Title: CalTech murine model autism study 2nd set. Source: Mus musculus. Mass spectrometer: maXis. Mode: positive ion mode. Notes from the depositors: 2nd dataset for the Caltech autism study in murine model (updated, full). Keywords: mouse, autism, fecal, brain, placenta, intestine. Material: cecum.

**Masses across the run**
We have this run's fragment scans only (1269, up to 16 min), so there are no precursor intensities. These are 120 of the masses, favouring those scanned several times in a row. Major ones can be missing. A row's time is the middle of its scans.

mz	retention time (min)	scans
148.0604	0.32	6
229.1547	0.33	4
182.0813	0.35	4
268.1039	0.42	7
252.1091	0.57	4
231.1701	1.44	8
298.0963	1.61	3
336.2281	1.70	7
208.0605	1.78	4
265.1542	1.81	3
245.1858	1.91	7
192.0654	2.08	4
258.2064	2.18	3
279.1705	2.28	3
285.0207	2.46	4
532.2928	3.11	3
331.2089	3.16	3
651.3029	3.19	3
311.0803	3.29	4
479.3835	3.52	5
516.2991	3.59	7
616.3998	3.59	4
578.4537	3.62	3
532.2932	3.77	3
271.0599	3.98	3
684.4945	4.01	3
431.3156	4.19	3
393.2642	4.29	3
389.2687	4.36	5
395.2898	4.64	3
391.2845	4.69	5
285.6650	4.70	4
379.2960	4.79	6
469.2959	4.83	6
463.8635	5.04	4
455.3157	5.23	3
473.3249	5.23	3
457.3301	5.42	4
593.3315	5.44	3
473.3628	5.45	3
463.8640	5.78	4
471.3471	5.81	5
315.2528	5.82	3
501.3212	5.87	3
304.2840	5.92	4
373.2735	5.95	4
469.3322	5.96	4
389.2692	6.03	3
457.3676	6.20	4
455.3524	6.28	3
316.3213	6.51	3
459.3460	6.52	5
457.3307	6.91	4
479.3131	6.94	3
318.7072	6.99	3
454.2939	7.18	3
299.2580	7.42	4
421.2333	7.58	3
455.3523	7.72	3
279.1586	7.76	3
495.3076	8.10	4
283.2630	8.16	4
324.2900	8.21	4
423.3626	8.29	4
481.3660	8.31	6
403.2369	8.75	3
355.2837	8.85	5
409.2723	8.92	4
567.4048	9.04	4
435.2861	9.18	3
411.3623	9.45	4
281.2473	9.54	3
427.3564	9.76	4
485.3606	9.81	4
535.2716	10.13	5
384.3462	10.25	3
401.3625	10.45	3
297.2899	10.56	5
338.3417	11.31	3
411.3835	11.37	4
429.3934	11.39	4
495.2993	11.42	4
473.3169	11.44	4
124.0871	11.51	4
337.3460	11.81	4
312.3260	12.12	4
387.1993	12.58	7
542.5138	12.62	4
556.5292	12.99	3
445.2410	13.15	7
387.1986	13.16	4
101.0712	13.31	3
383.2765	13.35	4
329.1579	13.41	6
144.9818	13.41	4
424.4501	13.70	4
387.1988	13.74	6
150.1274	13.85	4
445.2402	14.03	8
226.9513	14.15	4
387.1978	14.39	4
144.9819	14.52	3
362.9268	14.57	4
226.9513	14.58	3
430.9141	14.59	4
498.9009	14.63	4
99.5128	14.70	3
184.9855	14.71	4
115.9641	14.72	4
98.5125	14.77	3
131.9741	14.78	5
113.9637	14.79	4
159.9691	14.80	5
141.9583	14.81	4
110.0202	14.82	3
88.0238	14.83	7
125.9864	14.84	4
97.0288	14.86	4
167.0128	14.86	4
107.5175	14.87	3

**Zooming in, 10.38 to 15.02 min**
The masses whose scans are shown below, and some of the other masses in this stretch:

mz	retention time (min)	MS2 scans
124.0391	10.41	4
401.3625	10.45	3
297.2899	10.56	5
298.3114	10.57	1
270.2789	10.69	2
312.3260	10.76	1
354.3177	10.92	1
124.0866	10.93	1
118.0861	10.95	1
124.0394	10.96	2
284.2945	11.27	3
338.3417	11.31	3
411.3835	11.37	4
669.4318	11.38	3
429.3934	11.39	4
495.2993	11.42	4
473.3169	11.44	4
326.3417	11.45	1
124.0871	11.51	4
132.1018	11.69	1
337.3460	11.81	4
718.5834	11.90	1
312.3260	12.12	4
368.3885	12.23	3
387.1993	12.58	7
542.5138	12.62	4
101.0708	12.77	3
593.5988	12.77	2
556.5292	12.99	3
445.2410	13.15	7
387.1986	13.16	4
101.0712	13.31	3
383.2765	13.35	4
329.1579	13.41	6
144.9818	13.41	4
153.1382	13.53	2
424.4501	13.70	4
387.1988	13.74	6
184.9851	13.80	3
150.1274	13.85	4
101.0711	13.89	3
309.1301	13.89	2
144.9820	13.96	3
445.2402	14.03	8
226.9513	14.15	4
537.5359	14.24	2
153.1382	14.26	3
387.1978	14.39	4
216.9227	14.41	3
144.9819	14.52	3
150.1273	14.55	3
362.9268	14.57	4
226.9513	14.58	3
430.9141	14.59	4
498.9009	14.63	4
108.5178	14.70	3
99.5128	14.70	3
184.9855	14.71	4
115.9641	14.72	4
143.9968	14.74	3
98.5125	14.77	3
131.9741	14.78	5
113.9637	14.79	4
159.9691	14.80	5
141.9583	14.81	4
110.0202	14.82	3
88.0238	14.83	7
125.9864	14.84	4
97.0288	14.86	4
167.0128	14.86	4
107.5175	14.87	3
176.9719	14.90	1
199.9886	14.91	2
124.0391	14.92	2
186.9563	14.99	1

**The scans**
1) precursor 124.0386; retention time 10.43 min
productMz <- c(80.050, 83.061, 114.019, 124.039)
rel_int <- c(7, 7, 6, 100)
Ion formula probably C6H6NO2+. A better scan would help confirm this.

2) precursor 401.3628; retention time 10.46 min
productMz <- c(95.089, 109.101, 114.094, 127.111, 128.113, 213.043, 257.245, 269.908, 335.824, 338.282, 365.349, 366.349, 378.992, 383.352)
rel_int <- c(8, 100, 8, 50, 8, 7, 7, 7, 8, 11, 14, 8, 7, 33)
C24H49O4+; most likely C24H48O4 as [M+H]+. No structure assigned.
Peak formulas, by exact mass:
- m/z 383.352 C24H47O3+ (H2O lost)
- m/z 127.111 C8H15O+
- m/z 109.101 C8H13+

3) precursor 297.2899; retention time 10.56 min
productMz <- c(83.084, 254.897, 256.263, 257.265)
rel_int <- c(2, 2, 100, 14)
Ion formula probably C18H37N2O+. A better scan would help confirm this.
Peak formulas, by exact mass:
- m/z 256.263 C16H34NO+ (C2H3N lost)

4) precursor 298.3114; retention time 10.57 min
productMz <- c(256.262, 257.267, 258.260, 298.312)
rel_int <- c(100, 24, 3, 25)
C19H40NO+; most likely C19H39NO as [M+H]+. No structure assigned. A better scan would help confirm this.
Peak formulas, by exact mass:
- m/z 298.312 precursor
- m/z 256.262 C16H34NO+ (C3H6 lost)

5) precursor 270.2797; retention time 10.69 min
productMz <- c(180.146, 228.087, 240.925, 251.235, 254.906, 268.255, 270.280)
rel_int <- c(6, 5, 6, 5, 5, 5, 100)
Ion formula probably C17H36NO+.

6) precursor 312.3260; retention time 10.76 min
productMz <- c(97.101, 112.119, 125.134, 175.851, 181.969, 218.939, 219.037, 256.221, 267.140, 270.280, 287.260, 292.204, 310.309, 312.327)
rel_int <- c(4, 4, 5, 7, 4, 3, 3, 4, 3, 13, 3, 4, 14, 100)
Ion formula probably C20H42NO+.

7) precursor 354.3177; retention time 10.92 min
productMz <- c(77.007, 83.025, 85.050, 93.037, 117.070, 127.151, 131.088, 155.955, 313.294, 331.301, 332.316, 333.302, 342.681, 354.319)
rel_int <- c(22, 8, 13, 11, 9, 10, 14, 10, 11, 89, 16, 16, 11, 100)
Small ions: 117.070 C9H9+, 83.025 C3H3N2O+.

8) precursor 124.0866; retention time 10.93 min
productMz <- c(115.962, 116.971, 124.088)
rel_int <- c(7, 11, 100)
Ion formula probably C6H10N3+. A better scan would help confirm this.

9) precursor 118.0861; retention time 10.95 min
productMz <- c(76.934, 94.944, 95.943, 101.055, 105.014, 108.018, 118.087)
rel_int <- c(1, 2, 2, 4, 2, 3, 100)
Ion formula probably C5H12NO2+. A better scan would help confirm this.

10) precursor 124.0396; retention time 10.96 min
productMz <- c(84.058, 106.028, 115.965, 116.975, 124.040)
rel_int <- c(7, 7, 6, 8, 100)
C6H6NO2+; most likely C6H5NO2 as [M+H]+. No structure assigned.

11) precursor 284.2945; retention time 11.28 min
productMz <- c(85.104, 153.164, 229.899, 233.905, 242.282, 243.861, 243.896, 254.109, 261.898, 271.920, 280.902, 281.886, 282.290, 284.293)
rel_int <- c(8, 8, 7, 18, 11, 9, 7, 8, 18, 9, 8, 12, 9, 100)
Ion formula probably C18H38NO+.

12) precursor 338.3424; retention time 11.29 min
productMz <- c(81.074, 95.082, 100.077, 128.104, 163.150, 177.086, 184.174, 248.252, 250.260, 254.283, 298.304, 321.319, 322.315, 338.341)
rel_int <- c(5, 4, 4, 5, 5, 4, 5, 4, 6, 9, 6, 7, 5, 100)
Ion formula probably C22H44NO+.

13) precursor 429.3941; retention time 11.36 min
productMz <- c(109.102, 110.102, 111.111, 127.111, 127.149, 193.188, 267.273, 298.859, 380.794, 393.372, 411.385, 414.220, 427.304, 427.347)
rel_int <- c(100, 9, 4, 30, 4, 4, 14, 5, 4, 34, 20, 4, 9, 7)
Ion formula probably C26H53O4+. A better scan would help confirm this.
Peak formulas, by exact mass:
- m/z 411.385 C26H51O3+ (H2O lost)
- m/z 393.372 C26H49O2+ (2 H2O lost)
- m/z 127.149 C9H19+
- m/z 127.111 C8H15O+
- m/z 109.102 C8H13+

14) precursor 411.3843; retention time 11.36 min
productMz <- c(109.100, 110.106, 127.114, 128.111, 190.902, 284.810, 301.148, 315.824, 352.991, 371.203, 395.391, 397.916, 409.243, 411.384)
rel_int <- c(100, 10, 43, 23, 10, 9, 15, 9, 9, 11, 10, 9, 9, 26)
Ion formula probably C26H51O3+.

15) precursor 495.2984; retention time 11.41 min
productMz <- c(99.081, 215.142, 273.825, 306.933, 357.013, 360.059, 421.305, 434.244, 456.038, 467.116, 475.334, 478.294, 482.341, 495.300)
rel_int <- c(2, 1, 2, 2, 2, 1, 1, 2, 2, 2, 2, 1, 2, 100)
Composition C29H45NaO3P+; not identified further. This ion alone may not settle the call.

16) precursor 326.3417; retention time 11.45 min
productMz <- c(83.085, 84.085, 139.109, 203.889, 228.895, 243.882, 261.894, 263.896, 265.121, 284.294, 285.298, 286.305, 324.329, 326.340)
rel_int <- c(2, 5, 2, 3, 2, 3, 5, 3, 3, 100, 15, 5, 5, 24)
Ion formula probably C21H44NO+.
Peak formulas, by exact mass:
- m/z 326.340 precursor
- m/z 284.294 C18H38NO+ (C3H6 lost)

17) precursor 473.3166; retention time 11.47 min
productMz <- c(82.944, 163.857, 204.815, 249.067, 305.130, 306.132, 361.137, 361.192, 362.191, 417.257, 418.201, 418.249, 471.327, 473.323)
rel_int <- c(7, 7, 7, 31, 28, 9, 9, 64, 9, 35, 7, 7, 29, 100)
C29H46O3P+; most likely C29H45O3P as [M+H]+. No structure assigned. A better scan would help confirm this.
Peak formulas, by exact mass:
- m/z 473.323 precursor
- m/z 417.257 C25H38O3P+ (C4H8 lost)
- m/z 361.192 C21H30O3P+
- m/z 305.130 C17H22O3P+
- m/z 249.067 C13H14O3P+
Possible structures for C29H45O3P [M+H]+ (probability):
- CC(C)(C)c1ccc(OP(C)(=O)Oc2ccc(C(C)(C)C)cc2C(C)(C)C)c(C(C)(C)C)c1: 18%
- bis(2,4-ditert-butylphenyl) methyl phosphite, COP(Oc1ccc(C(C)(C)C)cc1C(C)(C)C)Oc1ccc(C(C)(C)C)cc1C(C)(C)C: 10%
- Cc1cc(C(C)(C)C)c(OP(O)Oc2ccc(C(C)(C)C)cc2C(C)(C)C)c(C(C)(C)C)c1: 8%
- not listed: 64%

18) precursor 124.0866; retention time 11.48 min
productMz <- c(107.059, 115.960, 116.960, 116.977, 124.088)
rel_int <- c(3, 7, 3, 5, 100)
Ion formula probably C6H10N3+.

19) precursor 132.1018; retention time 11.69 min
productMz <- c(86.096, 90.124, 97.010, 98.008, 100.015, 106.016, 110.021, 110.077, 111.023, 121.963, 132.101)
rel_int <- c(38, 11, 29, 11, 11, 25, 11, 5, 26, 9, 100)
C6H14NO2+; most likely C6H13NO2 as [M+H]+. No structure assigned.

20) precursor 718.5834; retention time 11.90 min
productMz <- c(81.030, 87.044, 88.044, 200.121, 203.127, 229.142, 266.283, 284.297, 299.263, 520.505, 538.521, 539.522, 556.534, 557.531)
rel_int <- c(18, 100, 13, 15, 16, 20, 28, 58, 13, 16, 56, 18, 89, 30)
C40H80NO9+; most likely C40H79NO9 as [M+H]+. No structure assigned.
Peak formulas, by exact mass:
- m/z 557.531 C38H69O2+
- m/z 556.534 C34H70NO4+
- m/z 538.521 C34H68NO3+
- m/z 299.263 C21H33N+•
- m/z 284.297 C18H38NO+
- m/z 266.283 C18H36N+
- m/z 203.127 C10H19O4+
- m/z 200.121 C14H16O+•
- m/z 87.044 C4H7O2+

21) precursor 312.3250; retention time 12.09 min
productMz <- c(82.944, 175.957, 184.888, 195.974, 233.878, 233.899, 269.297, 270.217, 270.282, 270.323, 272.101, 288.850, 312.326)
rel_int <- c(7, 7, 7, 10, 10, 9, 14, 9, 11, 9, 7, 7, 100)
Ion formula probably C20H42NO+. A better scan would help confirm this.

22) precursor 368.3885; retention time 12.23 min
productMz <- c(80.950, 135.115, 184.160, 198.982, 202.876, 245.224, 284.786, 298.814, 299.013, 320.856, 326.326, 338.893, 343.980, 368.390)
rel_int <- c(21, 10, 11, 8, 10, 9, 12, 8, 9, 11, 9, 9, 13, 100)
Ion formula probably C24H50NO+. A better scan would help confirm this.

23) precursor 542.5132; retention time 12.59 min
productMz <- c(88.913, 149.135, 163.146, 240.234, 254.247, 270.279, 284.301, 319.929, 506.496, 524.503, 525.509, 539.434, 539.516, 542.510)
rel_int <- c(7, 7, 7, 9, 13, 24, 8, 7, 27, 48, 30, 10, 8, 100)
Losses from the precursor: H2O to 524.503. Formula candidates: C33H68NO4+, score 0.95. If right, neutral C33H67NO4, [M+H]+. Assuming C33H68NO4+: peaks explained: 524.503 C33H66NO3+, 506.496 C33H64NO2+, 270.279 C17H36NO+, 254.247 C16H32NO+, 240.234 C15H30NO+.

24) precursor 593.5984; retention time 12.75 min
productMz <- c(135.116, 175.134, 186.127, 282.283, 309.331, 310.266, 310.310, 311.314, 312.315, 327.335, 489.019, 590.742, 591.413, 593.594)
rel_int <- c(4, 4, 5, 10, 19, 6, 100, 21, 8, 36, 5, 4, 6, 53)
[M+H]+ of C38H76N2O2; probably CCCCCCCCCCCCCCCCCC(=O)NCCNC(=O)CCCCCCCCCCCCCCCCC or a near isomer.
Peak formulas, by exact mass:
- m/z 593.594 precursor
- m/z 327.335 C20H43N2O+
- m/z 310.310 C20H40NO+
- m/z 135.116 C10H15+

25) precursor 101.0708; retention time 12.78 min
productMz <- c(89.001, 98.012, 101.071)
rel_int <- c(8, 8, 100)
Ion formula probably C4H9N2O+. A better scan would help confirm this.

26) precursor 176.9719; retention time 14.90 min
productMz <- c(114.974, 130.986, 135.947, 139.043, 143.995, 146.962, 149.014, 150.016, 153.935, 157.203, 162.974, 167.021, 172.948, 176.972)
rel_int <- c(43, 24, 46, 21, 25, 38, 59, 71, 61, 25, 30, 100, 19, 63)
Ion formula probably CH7O6P2+. Some main peaks are unassigned, so the spectrum may be mixed.

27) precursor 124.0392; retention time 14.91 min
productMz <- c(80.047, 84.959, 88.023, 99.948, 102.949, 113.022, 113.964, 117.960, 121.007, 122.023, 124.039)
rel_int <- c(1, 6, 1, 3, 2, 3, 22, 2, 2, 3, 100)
Reads as inorganic or metal-containing ion.

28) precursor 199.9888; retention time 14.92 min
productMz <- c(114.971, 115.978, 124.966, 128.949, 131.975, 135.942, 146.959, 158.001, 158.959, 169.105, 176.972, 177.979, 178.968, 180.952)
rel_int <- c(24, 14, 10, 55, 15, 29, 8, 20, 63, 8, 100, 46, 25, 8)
Reads as inorganic or metal-containing ion. A better scan would help confirm this.

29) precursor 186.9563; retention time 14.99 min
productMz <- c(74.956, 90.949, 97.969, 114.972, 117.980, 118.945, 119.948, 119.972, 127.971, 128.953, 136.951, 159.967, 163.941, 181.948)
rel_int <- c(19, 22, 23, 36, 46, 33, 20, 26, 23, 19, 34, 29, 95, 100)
Reads as inorganic or metal-containing ion.

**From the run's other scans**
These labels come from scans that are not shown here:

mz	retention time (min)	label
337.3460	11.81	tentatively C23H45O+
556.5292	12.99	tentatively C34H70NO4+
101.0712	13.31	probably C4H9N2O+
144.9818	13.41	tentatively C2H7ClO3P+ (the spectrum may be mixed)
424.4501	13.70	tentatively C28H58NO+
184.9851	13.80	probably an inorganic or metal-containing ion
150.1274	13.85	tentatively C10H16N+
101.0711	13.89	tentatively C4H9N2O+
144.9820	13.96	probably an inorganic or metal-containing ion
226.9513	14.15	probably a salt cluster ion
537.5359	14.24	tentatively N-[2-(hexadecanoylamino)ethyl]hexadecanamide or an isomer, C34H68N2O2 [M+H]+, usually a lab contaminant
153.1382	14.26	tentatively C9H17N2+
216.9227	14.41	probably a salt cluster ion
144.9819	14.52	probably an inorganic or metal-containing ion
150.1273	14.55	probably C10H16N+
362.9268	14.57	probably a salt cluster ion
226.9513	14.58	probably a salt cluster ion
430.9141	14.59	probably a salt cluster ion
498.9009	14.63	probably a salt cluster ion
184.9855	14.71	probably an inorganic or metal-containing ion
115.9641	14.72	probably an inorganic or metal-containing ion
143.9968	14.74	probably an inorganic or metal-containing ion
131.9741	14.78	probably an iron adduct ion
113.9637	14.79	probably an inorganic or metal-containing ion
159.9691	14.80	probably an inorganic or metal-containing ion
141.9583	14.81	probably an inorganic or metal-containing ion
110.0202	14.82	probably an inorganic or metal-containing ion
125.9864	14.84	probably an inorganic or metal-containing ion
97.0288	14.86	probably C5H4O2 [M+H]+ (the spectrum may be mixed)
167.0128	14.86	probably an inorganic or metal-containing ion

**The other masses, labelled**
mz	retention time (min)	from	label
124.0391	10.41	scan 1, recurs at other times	tentatively C6H6NO2+ (perhaps background, or a peak's tail)
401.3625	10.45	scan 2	probably C24H48O4 [M+H]+
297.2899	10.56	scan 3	tentatively C18H37N2O+
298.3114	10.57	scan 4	probably C19H39NO [M+H]+
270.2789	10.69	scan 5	tentatively C17H36NO+
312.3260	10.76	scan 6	tentatively C20H42NO+
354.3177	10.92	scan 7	unlabelled
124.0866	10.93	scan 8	tentatively C6H10N3+
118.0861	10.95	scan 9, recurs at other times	tentatively C5H12NO2+ (perhaps background, or a peak's tail)
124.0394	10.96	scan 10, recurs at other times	probably C6H5NO2 [M+H]+ (perhaps background, or a peak's tail)
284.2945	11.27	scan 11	tentatively C18H38NO+
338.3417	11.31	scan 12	tentatively C22H44NO+
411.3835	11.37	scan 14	tentatively C26H51O3+
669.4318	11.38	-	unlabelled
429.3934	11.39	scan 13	tentatively C26H53O4+
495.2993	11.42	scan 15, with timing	probably [M+Na]+ of the molecule that gives 473.3169 (C29H45O3P)
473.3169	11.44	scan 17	probably C29H45O3P [M+H]+
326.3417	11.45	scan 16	tentatively C21H44NO+
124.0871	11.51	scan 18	tentatively C6H10N3+
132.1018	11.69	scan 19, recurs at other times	probably C6H13NO2 [M+H]+ (perhaps background, or a peak's tail)
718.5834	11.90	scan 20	probably C40H79NO9 [M+H]+
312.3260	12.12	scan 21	tentatively C20H42NO+
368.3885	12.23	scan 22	tentatively C24H50NO+
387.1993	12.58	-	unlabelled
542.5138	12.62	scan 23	unlabelled
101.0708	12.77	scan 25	tentatively C4H9N2O+
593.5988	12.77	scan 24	likely CCCCCCCCCCCCCCCCCC(=O)NCCNC(=O)CCCCCCCCCCCCCCCCC or an isomer, C38H76N2O2 [M+H]+, usually a lab contaminant
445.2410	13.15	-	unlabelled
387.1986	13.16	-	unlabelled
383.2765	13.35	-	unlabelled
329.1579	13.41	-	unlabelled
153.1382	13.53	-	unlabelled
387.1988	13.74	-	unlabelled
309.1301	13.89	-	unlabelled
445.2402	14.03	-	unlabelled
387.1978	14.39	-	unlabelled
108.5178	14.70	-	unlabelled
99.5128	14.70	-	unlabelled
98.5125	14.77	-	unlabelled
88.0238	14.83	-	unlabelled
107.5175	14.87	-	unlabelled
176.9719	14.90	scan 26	tentatively CH7O6P2+ (the spectrum may be mixed)
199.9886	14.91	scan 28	probably an inorganic or metal-containing ion
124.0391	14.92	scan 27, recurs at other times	probably an inorganic or metal-containing ion (perhaps background, or a peak's tail)
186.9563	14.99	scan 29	probably an inorganic or metal-containing ion

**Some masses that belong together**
- At 11.44 min, 2 masses probably come from one molecule, C29H45O3P: 473.3169 [M+H]+ and 495.2993 [M+Na]+.